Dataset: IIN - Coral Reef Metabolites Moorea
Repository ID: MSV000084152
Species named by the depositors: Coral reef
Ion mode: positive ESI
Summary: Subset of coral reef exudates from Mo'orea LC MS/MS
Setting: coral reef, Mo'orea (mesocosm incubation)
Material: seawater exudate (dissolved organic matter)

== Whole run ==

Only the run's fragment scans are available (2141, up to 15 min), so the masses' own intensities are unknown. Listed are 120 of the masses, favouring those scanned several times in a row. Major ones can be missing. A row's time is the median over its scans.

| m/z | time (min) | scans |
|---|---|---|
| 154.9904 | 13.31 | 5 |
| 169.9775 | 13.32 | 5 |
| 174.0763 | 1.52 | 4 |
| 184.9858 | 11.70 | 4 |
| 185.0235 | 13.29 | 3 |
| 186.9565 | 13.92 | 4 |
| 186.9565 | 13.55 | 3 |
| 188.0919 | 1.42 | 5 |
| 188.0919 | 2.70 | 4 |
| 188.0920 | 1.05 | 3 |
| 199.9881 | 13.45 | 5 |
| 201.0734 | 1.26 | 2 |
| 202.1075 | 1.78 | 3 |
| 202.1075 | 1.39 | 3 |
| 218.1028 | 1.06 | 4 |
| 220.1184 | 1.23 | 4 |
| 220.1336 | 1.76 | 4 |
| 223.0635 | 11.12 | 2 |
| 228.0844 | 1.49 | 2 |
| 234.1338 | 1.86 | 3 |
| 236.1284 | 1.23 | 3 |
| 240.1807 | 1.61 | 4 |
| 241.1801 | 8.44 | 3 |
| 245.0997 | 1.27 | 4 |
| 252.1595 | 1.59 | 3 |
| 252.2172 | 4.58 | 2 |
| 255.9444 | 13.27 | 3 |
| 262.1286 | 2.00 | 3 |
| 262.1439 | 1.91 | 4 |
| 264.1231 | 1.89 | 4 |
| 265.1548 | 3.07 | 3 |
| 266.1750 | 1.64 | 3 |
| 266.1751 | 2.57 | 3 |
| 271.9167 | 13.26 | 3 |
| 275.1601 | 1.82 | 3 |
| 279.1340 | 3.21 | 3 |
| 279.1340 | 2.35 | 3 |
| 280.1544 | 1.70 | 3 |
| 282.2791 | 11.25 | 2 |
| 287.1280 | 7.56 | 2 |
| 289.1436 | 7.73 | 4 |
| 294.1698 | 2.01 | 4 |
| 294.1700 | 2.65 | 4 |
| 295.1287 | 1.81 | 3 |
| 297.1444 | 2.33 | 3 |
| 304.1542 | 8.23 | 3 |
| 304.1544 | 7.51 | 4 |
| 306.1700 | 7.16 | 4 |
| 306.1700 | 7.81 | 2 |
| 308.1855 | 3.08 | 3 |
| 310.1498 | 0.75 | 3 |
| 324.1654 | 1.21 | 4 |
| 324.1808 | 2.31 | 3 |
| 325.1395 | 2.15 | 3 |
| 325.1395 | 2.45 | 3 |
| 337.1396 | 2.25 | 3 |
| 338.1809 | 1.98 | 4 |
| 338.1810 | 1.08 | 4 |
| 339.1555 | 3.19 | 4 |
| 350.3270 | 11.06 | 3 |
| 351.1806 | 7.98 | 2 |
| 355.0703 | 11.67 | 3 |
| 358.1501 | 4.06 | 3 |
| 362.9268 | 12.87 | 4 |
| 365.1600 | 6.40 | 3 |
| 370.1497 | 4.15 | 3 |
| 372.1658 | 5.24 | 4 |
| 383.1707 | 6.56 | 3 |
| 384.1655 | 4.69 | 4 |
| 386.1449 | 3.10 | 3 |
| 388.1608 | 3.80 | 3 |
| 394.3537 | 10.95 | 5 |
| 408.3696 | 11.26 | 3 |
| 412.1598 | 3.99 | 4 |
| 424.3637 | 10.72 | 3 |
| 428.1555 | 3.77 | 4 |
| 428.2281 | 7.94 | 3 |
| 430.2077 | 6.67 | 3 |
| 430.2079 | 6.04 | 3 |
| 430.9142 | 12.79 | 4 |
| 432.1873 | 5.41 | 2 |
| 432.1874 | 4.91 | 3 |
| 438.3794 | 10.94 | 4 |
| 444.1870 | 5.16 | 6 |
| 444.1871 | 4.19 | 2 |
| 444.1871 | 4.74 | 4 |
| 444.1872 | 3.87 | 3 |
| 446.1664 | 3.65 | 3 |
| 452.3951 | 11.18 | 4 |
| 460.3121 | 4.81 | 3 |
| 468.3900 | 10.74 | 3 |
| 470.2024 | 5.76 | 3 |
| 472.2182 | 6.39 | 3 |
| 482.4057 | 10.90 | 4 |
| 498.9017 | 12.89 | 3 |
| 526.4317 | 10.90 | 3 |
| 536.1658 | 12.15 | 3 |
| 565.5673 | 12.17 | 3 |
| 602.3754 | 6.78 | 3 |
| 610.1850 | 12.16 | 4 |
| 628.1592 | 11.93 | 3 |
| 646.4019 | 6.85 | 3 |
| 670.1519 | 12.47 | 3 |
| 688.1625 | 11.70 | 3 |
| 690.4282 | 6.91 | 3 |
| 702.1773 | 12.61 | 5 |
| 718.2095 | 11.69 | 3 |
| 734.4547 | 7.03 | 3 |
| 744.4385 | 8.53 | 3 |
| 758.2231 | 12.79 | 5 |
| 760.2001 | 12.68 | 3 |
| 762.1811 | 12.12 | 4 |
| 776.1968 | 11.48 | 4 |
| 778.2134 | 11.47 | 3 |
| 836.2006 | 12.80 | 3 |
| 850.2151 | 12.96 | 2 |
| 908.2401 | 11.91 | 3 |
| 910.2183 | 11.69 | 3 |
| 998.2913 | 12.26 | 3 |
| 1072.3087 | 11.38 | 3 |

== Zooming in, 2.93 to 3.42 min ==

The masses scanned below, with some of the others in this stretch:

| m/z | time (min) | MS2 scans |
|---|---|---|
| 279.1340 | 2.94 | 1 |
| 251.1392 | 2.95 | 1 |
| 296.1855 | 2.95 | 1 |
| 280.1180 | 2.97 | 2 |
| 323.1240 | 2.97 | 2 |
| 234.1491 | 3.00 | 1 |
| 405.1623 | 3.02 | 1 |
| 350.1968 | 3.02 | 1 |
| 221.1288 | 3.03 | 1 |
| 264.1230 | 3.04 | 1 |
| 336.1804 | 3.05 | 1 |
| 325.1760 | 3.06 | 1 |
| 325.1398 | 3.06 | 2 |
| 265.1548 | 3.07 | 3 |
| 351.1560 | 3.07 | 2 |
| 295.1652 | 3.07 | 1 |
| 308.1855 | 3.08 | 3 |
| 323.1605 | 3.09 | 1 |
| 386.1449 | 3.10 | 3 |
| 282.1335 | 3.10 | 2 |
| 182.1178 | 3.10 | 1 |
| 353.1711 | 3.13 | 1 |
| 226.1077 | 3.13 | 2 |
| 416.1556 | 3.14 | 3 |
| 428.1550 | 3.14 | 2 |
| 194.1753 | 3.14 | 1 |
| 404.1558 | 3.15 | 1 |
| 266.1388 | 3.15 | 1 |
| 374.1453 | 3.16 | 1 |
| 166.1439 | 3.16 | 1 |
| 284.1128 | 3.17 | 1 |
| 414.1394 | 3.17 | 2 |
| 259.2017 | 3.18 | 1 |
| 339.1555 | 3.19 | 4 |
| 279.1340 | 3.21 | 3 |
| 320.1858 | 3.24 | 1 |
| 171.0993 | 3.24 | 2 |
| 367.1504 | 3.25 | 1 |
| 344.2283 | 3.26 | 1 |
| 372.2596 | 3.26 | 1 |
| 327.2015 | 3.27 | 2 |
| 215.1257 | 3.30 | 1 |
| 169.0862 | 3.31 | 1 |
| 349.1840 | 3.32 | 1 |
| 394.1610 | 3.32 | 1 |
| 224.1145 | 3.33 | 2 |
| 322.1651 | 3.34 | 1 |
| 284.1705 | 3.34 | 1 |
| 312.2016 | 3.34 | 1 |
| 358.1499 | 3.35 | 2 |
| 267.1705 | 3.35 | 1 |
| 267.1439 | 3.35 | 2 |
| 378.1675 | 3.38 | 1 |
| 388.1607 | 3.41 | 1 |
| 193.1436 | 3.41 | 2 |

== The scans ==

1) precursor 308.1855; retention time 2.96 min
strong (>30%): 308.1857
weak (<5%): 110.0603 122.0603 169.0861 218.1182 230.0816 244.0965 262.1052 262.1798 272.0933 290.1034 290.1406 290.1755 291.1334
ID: Best ion formula, uncertain: C17H26NO4+. This scan alone may not settle the call. Confidence 0.70.
Fragment ions: 308.1857 C17H26NO4+ (precursor) | 290.1755 C17H24NO3+ (H2O lost) | 262.1798 C16H24NO2+ (CH2O2 lost) | 218.1182 C13H16NO2+ (C4H10O2 lost) | 169.0861 C9H13O3+ (C8H13NO lost) | 122.0603 C7H8NO+ (C10H18O3 lost) | 110.0603 C6H8NO+ (C11H18O3 lost)

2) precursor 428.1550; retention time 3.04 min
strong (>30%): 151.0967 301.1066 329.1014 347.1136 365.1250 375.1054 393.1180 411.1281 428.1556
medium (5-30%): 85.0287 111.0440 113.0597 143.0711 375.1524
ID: Composition C19H26NO10+; not identified further. Confidence 1.00.
Fragment ions: 428.1556 C19H26NO10+ (precursor) | 411.1281 C19H23O10+ (NH3 lost) | 393.1180 C19H21O9+ (H2O + NH3 lost) | 375.1524 C16H25NO9+• | 347.1136 C18H19O7+ | 329.1014 C18H17O6+ | 301.1066 C17H17O5+ | 151.0967 C6H15O4+ | 143.0711 C7H11O3+ | 113.0597 C6H9O2+ | 111.0440 C6H7O2+ | 85.0287 C4H5O2+

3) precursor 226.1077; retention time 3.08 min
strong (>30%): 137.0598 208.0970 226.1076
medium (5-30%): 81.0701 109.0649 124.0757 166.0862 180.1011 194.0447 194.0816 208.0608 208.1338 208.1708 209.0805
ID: C11H16NO4+; most likely C11H15NO4 as [M+H]+. No structure assigned. Confidence 0.88.
Fragment ions: 226.1076 C11H16NO4+ (precursor) | 209.0805 C11H13O4+ (NH3 lost) | 208.0970 C11H14NO3+ (H2O lost) | 194.0816 C10H12NO3+ (CH4O lost) | 166.0862 C9H12NO2+ (C2H4O2 lost) | 137.0598 C8H9O2+ (C3H7NO2 lost) | 124.0757 C7H10NO+ (C4H6O3 lost) | 109.0649 C7H9O+ (C4H7NO3 lost) | 81.0701 C6H9+ (C5H7NO4 lost)

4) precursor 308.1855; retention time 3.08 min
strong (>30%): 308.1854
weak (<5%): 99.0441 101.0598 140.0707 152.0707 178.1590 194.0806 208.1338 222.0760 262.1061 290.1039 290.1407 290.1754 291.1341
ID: Best ion formula, uncertain: C17H26NO4+. Confidence 0.71.
Fragment ions: 308.1854 C17H26NO4+ (precursor) | 290.1754 C17H24NO3+ (H2O lost) | 222.0760 C11H12NO4+ (C6H14 lost) | 208.1338 C12H18NO2+ (C5H8O2 lost) | 194.0806 C10H12NO3+ (C7H14O lost) | 178.1590 C12H20N+ (C5H6O4 lost) | 152.0707 C8H10NO2+ (C9H16O2 lost) | 140.0707 C7H10NO2+ (C10H16O2 lost) | 101.0598 C5H9O2+ | 99.0441 C5H7O2+

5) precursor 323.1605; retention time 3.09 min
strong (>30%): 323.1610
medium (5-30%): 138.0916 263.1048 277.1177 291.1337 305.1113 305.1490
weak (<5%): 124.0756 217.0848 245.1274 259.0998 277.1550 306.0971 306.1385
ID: Best ion formula, uncertain: C16H23N2O5+. Confidence 0.88.
Fragment ions: 323.1610 C16H23N2O5+ (precursor) | 305.1490 C16H21N2O4+ (H2O lost) | 291.1337 C15H19N2O4+ (CH4O lost) | 277.1550 C15H21N2O3+ (CH2O2 lost) | 277.1177 C14H17N2O4+ (C2H6O lost) | 138.0916 C8H12NO+ (C8H11NO4 lost) | 124.0756 C7H10NO+ (C9H13NO4 lost)

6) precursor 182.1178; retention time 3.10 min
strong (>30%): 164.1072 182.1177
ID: C10H16NO2+; most likely C10H15NO2 as [M+H]+. No structure assigned. Confidence 0.98.
Fragment ions: 182.1177 C10H16NO2+ (precursor) | 164.1072 C10H14NO+ (H2O lost)

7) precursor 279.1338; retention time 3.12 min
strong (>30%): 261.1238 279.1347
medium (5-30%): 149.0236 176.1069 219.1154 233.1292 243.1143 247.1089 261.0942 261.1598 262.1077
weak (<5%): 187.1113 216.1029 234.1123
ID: Best ion formula, uncertain: C14H19N2O4+. Confidence 0.86.
Fragment ions: 279.1347 C14H19N2O4+ (precursor) | 262.1077 C14H16NO4+ (NH3 lost) | 261.1238 C14H17N2O3+ (H2O lost) | 247.1089 C13H15N2O3+ (CH4O lost) | 234.1123 C13H16NO3+ (CH3NO lost) | 233.1292 C13H17N2O2+ (CH2O2 lost) | 216.1029 C13H14NO2+ (CH5NO2 lost) | 187.1113 C13H15O+ (CH4N2O3 lost) | 176.1069 C11H14NO+ (C3H5NO3 lost) | 149.0236 C8H5O3+ (C6H14N2O lost)

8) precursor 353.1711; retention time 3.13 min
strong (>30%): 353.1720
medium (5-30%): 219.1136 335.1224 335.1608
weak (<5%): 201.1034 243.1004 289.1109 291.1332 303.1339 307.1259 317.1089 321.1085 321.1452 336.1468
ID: Neutral losses: H2O to 335.1608, CH4O to 321.1452. No confident formula. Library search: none.

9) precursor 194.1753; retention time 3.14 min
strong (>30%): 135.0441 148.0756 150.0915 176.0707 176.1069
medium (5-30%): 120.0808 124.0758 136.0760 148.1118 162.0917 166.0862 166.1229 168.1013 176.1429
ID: No confident formula. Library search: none.

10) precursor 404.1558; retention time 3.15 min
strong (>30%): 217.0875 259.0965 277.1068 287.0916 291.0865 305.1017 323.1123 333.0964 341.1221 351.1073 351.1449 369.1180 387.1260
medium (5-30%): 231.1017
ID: Composition C17H26NO10+; not identified further. Confidence 0.99.
Fragment ions: 369.1180 C17H21O9+ (H2O + NH3 lost) | 351.1073 C17H19O8+ (2 H2O + NH3 lost) | 333.0964 C17H17O7+ | 323.1123 C16H19O7+ | 305.1017 C16H17O6+ | 291.0865 C15H15O6+ | 287.0916 C16H15O5+ | 277.1068 C15H17O5+ | 259.0965 C15H15O4+ | 231.1017 C14H15O3+

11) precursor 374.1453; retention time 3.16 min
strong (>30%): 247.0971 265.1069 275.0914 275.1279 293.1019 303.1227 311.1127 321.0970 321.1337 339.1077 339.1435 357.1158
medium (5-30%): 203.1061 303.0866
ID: C16H24NO9+; most likely C16H20O9 as [M+NH4]+. No structure assigned. Confidence 0.98.
Fragment ions: 339.1077 C16H19O8+ (H2O + NH3 lost) | 321.0970 C16H17O7+ (2 H2O + NH3 lost) | 311.1127 C15H19O7+ (CH5NO2 lost) | 303.0866 C16H15O6+ | 293.1019 C15H17O6+ | 275.0914 C15H15O5+ | 265.1069 C14H17O5+ (C2H7NO4 lost) | 247.0971 C14H15O4+ | 203.1061 C13H15O2+ (C3H9NO7 lost)

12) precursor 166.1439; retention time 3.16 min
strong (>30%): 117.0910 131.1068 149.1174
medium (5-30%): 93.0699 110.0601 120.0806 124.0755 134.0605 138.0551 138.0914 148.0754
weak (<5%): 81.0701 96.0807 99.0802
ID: C7H20NO3+; most likely C7H16O3 as [M+NH4]+. No structure assigned. Confidence 0.94.
Fragment ions: 149.1174 C7H17O3+ (NH3 lost) | 131.1068 C7H15O2+ (H2O + NH3 lost) | 117.0910 C6H13O2+

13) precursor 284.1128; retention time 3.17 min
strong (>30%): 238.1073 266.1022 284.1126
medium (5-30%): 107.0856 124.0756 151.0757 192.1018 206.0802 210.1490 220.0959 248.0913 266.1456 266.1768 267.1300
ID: C13H18NO6+; most likely C13H17NO6 as [M+H]+. No structure assigned. Confidence 0.91.
Fragment ions: 284.1126 C13H18NO6+ (precursor) | 266.1022 C13H16NO5+ (H2O lost) | 248.0913 C13H14NO4+ (2 H2O lost) | 238.1073 C12H16NO4+ (CH2O2 lost) | 192.1018 C11H14NO2+ (C2H4O4 lost) | 151.0757 C9H11O2+ (C4H7NO4 lost) | 124.0756 C7H10NO+ (C6H8O5 lost) | 107.0856 C8H11+ (C5H7NO6 lost)

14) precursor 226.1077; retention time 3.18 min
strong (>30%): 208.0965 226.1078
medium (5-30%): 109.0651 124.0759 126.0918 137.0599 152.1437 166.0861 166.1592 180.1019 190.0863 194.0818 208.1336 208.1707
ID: C11H16NO4+; most likely C11H15NO4 as [M+H]+. No structure assigned. Confidence 0.83.
Fragment ions: 226.1078 C11H16NO4+ (precursor) | 208.0965 C11H14NO3+ (H2O lost) | 194.0818 C10H12NO3+ (CH4O lost) | 190.0863 C11H12NO2+ (2 H2O lost) | 180.1019 C10H14NO2+ (CH2O2 lost) | 166.0861 C9H12NO2+ (C2H4O2 lost) | 137.0599 C8H9O2+ (C3H7NO2 lost) | 126.0918 C7H12NO+ (C4H4O3 lost) | 124.0759 C7H10NO+ (C4H6O3 lost) | 109.0651 C7H9O+ (C4H7NO3 lost)

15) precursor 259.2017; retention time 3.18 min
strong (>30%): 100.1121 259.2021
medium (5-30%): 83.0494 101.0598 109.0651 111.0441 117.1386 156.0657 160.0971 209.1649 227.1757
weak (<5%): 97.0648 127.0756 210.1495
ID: C13H27N2O3+; most likely C13H26N2O3 as [M+H]+. No structure assigned. Confidence 0.75.
Fragment ions: 259.2021 C13H27N2O3+ (precursor) | 227.1757 C12H23N2O2+ (CH4O lost) | 210.1495 C12H20NO2+ | 209.1649 C12H21N2O+ | 160.0971 C7H14NO3+ (C6H13N lost) | 127.0756 C7H11O2+ (C6H16N2O lost) | 117.1386 C6H17N2+ (C7H10O3 lost) | 111.0441 C6H7O2+ | 109.0651 C7H9O+ | 101.0598 C5H9O2+ (C8H18N2O lost) | 100.1121 C6H14N+ (C7H13NO3 lost) | 97.0648 C6H9O+ (C7H18N2O2 lost) | 83.0494 C5H7O+ (C8H20N2O2 lost)
Chance of each structure for C13H26N2O3 [M+H]+: 7-(6-aminohexylamino)-7-oxoheptanoic acid, NCCCCCCNC(=O)CCCCCC(=O)O, p=0.27 | methyl 6-(6-aminohexylamino)-6-oxohexanoate, COC(=O)CCCCC(=O)NCCCCCCN, p=0.10 | something else, p=0.63

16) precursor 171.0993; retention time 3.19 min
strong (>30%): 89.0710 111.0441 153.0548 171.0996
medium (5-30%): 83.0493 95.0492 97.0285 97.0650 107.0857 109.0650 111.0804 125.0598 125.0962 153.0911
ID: Composition C7H16NaO3+; not identified further. Another ion of the same compound would help confirm this.

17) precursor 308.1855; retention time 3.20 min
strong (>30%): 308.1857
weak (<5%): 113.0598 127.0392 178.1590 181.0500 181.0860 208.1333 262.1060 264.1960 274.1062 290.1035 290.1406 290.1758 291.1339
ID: Likely metal adduct ion. Confidence 0.57.

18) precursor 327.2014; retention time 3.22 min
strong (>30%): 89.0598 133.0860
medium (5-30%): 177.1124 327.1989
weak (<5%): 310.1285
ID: Tentatively heptaethylene glycol, OCCOCCOCCOCCOCCOCCOCCO or a related isomer (C14H30O8, [M+H]+). Confidence 0.70.
Fragment ions: 327.1989 C14H31O8+ (precursor) | 177.1124 C8H17O4+ (C6H14O4 lost) | 133.0860 C6H13O3+ (C8H18O5 lost) | 89.0598 C4H9O2+
Chance of each structure for C14H30O8 [M+H]+: heptaethylene glycol, OCCOCCOCCOCCOCCOCCOCCO, p=0.14 | something else, p=0.86

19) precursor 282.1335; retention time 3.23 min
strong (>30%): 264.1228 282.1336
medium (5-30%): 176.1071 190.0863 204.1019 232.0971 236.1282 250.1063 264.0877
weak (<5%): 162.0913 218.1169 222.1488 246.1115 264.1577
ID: C14H20NO5+; most likely C14H19NO5 as [M+H]+. No structure assigned. Confidence 0.94.
Fragment ions: 282.1336 C14H20NO5+ (precursor) | 264.1228 C14H18NO4+ (H2O lost) | 236.1282 C13H18NO3+ (CH2O2 lost) | 232.0971 C13H14NO3+ | 218.1169 C13H16NO2+ (CH2O2 + H2O lost) | 204.1019 C12H14NO2+ (C2H6O3 lost) | 190.0863 C11H12NO2+ (C3H8O3 lost) | 176.1071 C11H14NO+ (C3H6O4 lost) | 162.0913 C10H12NO+ (C4H8O4 lost)

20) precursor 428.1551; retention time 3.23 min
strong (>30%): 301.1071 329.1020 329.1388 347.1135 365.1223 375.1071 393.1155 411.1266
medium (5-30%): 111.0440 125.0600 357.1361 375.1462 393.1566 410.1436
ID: Composition C19H26NO10+; not identified further. Confidence 0.99.
Fragment ions: 410.1436 C19H24NO9+ (H2O lost) | 375.1071 C19H19O8+ (2 H2O + NH3 lost) | 365.1223 C18H21O8+ (CH5NO2 lost) | 347.1135 C18H19O7+ | 329.1020 C18H17O6+ | 301.1071 C17H17O5+ | 125.0600 C7H9O2+ | 111.0440 C6H7O2+

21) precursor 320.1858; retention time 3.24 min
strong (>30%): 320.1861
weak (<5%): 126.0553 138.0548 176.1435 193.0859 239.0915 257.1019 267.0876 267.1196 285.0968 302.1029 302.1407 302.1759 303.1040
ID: Composition C18H26NO4+; not identified further. This scan alone may not settle the call. Confidence 0.93.
Fragment ions: 320.1861 C18H26NO4+ (precursor) | 302.1759 C18H24NO3+ (H2O lost) | 193.0859 C11H13O3+ (C7H13NO lost) | 176.1435 C12H18N+ (C6H8O4 lost) | 138.0548 C7H8NO2+ (C11H18O2 lost) | 126.0553 C6H8NO2+ (C12H18O2 lost)

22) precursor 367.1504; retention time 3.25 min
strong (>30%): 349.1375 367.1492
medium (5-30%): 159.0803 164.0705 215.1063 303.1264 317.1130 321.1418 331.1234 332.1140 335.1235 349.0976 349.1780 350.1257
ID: Best ion formula, uncertain: C17H23N2O7+. Confidence 0.54.
Fragment ions: 367.1492 C17H23N2O7+ (precursor) | 335.1235 C16H19N2O6+ (CH4O lost) | 332.1140 C17H18NO6+ (H2O + NH3 lost) | 317.1130 C16H17N2O5+ | 215.1063 C14H15O2+ (C3H8N2O5 lost) | 164.0705 C9H10NO2+ | 159.0803 C11H11O+

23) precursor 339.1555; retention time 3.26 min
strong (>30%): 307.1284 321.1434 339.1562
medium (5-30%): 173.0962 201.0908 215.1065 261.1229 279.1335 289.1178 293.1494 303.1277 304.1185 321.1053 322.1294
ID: Composition C16H23N2O6+; not identified further. Confidence 0.94.
Fragment ions: 339.1562 C16H23N2O6+ (precursor) | 322.1294 C16H20NO6+ (NH3 lost) | 307.1284 C15H19N2O5+ (CH4O lost) | 304.1185 C16H18NO5+ (H2O + NH3 lost) | 293.1494 C15H21N2O4+ (CH2O2 lost) | 289.1178 C15H17N2O4+ | 279.1335 C14H19N2O4+ (C2H4O2 lost) | 261.1229 C14H17N2O3+ (C2H6O3 lost) | 215.1065 C14H15O2+ (C2H8N2O4 lost) | 201.0908 C13H13O2+ (C3H10N2O4 lost) | 173.0962 C12H13O+ (C4H10N2O5 lost)
Chance of each structure for C16H22N2O6 [M+H]+: Pyriferine b, C=C1CCC(OC)C(=O)C1=C(O)C1(C)NC(=O)CCC(N)C(=O)O1, p=0.11 | something else, p=0.89

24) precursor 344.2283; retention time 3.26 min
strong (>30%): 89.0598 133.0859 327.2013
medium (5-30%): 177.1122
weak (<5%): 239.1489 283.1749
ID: Appears at about the same time as scan 18, and together they fit one molecule, C14H30O8, as [M+H]+ there and [M+NH4]+ here. heptaethylene glycol, OCCOCCOCCOCCOCCOCCOCCO; C14H30O8, [M+NH4]+. No standard was run. Confidence 0.96. Likely class: Organooxygen compounds.
Fragment ions: 327.2013 C14H31O8+ (NH3 lost) | 177.1122 C8H17O4+ | 133.0859 C6H13O3+ | 89.0598 C4H9O2+
Chance of each structure for C14H30O8 [M+NH4]+: heptaethylene glycol, OCCOCCOCCOCCOCCOCCOCCO, p=0.96 | something else, p=0.04

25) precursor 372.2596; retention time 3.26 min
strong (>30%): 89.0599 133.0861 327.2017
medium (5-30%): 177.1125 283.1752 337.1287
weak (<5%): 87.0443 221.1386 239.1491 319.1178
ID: C16H38NO8+; most likely C16H34O8 as [M+NH4]+. No structure assigned. Confidence 0.96. Likely class: Organooxygen compounds.
Fragment ions: 327.2017 C14H31O8+ (C2H7N lost) | 283.1752 C12H27O7+ (C4H11NO lost) | 239.1491 C10H23O6+ (C6H15NO2 lost) | 177.1125 C8H17O4+ | 133.0861 C6H13O3+ | 89.0599 C4H9O2+
Chance of each structure for C16H34O8 [M+NH4]+: CCOCCOCCOCCOCCOCCOCCOCCO, p=0.20 | something else, p=0.80

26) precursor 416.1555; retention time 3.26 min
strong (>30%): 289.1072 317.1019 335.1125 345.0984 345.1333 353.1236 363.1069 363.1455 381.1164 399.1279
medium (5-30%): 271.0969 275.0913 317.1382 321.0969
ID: C18H26NO10+; most likely C18H22O10 as [M+NH4]+. No structure assigned. Confidence 0.98.
Fragment ions: 399.1279 C18H23O10+ (NH3 lost) | 363.1069 C18H19O8+ (2 H2O + NH3 lost) | 353.1236 C17H21O8+ (CH5NO2 lost) | 345.0984 C18H17O7+ | 335.1125 C17H19O7+ | 321.0969 C16H17O7+ | 317.1019 C17H17O6+ | 289.1072 C16H17O5+ | 275.0913 C15H15O5+ | 271.0969 C16H15O4+

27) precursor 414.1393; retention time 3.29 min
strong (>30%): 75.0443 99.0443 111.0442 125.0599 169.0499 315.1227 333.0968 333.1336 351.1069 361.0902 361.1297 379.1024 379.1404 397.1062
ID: Composition C18H24NO10+; not identified further. Confidence 0.99.
Fragment ions: 379.1024 C18H19O9+ (H2O + NH3 lost) | 351.1069 C17H19O8+ (CH5NO2 lost) | 333.0968 C17H17O7+ | 169.0499 C8H9O4+ | 125.0599 C7H9O2+ | 111.0442 C6H7O2+ | 99.0443 C5H7O2+ | 75.0443 C3H7O2+

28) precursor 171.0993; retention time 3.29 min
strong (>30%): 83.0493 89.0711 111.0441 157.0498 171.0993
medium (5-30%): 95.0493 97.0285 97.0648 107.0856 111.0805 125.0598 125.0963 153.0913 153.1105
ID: Low-mass fragments fit 125.0598 C7H9O2+, 111.0441 C6H7O2+, 97.0648 C6H9O+, 97.0285 C5H5O2+, 95.0493 C6H7O+. No confident formula. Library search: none.

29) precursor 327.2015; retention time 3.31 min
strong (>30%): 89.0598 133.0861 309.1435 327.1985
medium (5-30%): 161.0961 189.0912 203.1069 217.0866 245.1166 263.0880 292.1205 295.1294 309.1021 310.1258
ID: Elutes with scan 24, and together they fit one molecule, C14H30O8, as [M+NH4]+ there and [M+H]+ here. From this scan alone: Low-mass fragments fit 133.0861 C6H13O3+, 89.0598 C4H9O2+. No confident formula. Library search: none.

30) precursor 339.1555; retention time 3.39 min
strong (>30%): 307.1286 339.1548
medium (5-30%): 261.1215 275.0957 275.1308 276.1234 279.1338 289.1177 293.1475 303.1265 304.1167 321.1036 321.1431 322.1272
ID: Composition C16H23N2O6+; not identified further. This scan alone may not settle the call.

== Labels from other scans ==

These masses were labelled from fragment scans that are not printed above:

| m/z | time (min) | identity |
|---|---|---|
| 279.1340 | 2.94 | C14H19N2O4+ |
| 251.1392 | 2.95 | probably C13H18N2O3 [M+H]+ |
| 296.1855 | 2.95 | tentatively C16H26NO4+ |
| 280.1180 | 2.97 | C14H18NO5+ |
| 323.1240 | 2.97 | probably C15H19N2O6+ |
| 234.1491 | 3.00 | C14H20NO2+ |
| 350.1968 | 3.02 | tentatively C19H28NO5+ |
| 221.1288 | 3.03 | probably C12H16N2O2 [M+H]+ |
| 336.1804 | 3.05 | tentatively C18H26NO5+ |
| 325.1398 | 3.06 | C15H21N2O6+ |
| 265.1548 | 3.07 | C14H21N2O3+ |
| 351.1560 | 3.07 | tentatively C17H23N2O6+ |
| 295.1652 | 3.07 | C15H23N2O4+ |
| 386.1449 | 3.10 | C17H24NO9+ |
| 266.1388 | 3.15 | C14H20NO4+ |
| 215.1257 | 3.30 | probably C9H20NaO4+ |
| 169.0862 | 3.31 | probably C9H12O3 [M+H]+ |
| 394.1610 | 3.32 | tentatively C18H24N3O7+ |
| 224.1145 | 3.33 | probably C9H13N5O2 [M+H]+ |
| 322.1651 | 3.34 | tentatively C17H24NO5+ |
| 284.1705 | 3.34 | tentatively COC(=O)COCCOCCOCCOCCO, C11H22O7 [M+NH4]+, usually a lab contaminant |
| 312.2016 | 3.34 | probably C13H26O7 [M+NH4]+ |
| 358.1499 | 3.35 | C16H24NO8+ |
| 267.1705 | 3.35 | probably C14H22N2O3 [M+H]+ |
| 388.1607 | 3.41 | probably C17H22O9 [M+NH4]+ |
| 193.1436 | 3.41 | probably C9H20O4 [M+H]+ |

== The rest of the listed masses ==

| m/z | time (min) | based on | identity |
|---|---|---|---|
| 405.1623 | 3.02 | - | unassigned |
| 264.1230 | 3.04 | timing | probably [M+H-H2O]+ of the molecule that gives 282.1335 (C14H19NO5) |
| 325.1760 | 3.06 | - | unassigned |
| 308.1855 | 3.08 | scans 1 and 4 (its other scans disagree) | tentatively C17H26NO4+ |
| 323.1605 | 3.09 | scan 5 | tentatively C16H23N2O5+ |
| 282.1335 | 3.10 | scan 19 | probably C14H19NO5 [M+H]+ |
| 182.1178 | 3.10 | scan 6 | probably C10H15NO2 [M+H]+ |
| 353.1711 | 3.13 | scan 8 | unassigned |
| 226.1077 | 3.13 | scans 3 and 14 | probably C11H15NO4 [M+H]+ |
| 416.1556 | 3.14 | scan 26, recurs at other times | probably C18H22O10 [M+NH4]+ (perhaps background, or a peak's tail) |
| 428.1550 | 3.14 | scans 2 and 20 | C19H26NO10+ |
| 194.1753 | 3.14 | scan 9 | unassigned |
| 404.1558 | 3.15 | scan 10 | C17H26NO10+ |
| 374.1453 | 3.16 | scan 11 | probably C16H20O9 [M+NH4]+ |
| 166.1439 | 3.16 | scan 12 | probably C7H16O3 [M+NH4]+ |
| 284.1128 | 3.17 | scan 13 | probably C13H17NO6 [M+H]+ |
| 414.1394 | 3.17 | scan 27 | C18H24NO10+ |
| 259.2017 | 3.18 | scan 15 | probably C13H26N2O3 [M+H]+ |
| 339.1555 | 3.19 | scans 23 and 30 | C16H23N2O6+ |
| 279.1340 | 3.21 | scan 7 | tentatively C14H19N2O4+ |
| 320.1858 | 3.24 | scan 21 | probably C18H26NO4+ |
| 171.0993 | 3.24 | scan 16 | probably C7H16NaO3+ |
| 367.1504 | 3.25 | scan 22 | tentatively C17H23N2O7+ |
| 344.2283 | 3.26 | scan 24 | heptaethylene glycol, C14H30O8 [M+NH4]+, usually a lab contaminant |
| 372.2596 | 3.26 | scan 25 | probably C16H34O8 [M+NH4]+, in a PEG-type series, so probably a contaminant |
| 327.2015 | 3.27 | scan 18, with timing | probably [M+H]+ of the molecule that gives 344.2283 (heptaethylene glycol), usually a lab contaminant |
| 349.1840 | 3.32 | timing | probably [M+Na]+ of the molecule that gives 344.2283 (heptaethylene glycol), usually a lab contaminant |
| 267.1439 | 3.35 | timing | probably [M+H]+ of the molecule that gives 284.1705 (tentatively COC(=O)COCCOCCOCCOCCO), usually a lab contaminant |
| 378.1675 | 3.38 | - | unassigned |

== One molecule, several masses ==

- At 3.10 min, 2 masses probably come from one molecule, C14H19NO5: 282.1335 [M+H]+ and 264.1230 [M+H-H2O]+.
- At 3.26 min, 3 masses probably come from one molecule, heptaethylene glycol (C14H30O8), usually a lab contaminant: 344.2283 [M+NH4]+, 327.2015 [M+H]+ and 349.1840 [M+Na]+.
- At 3.34 min, 2 masses probably come from one molecule, tentatively COC(=O)COCCOCCOCCOCCO (C11H22O7), usually a lab contaminant: 284.1705 [M+NH4]+ and 267.1439 [M+H]+.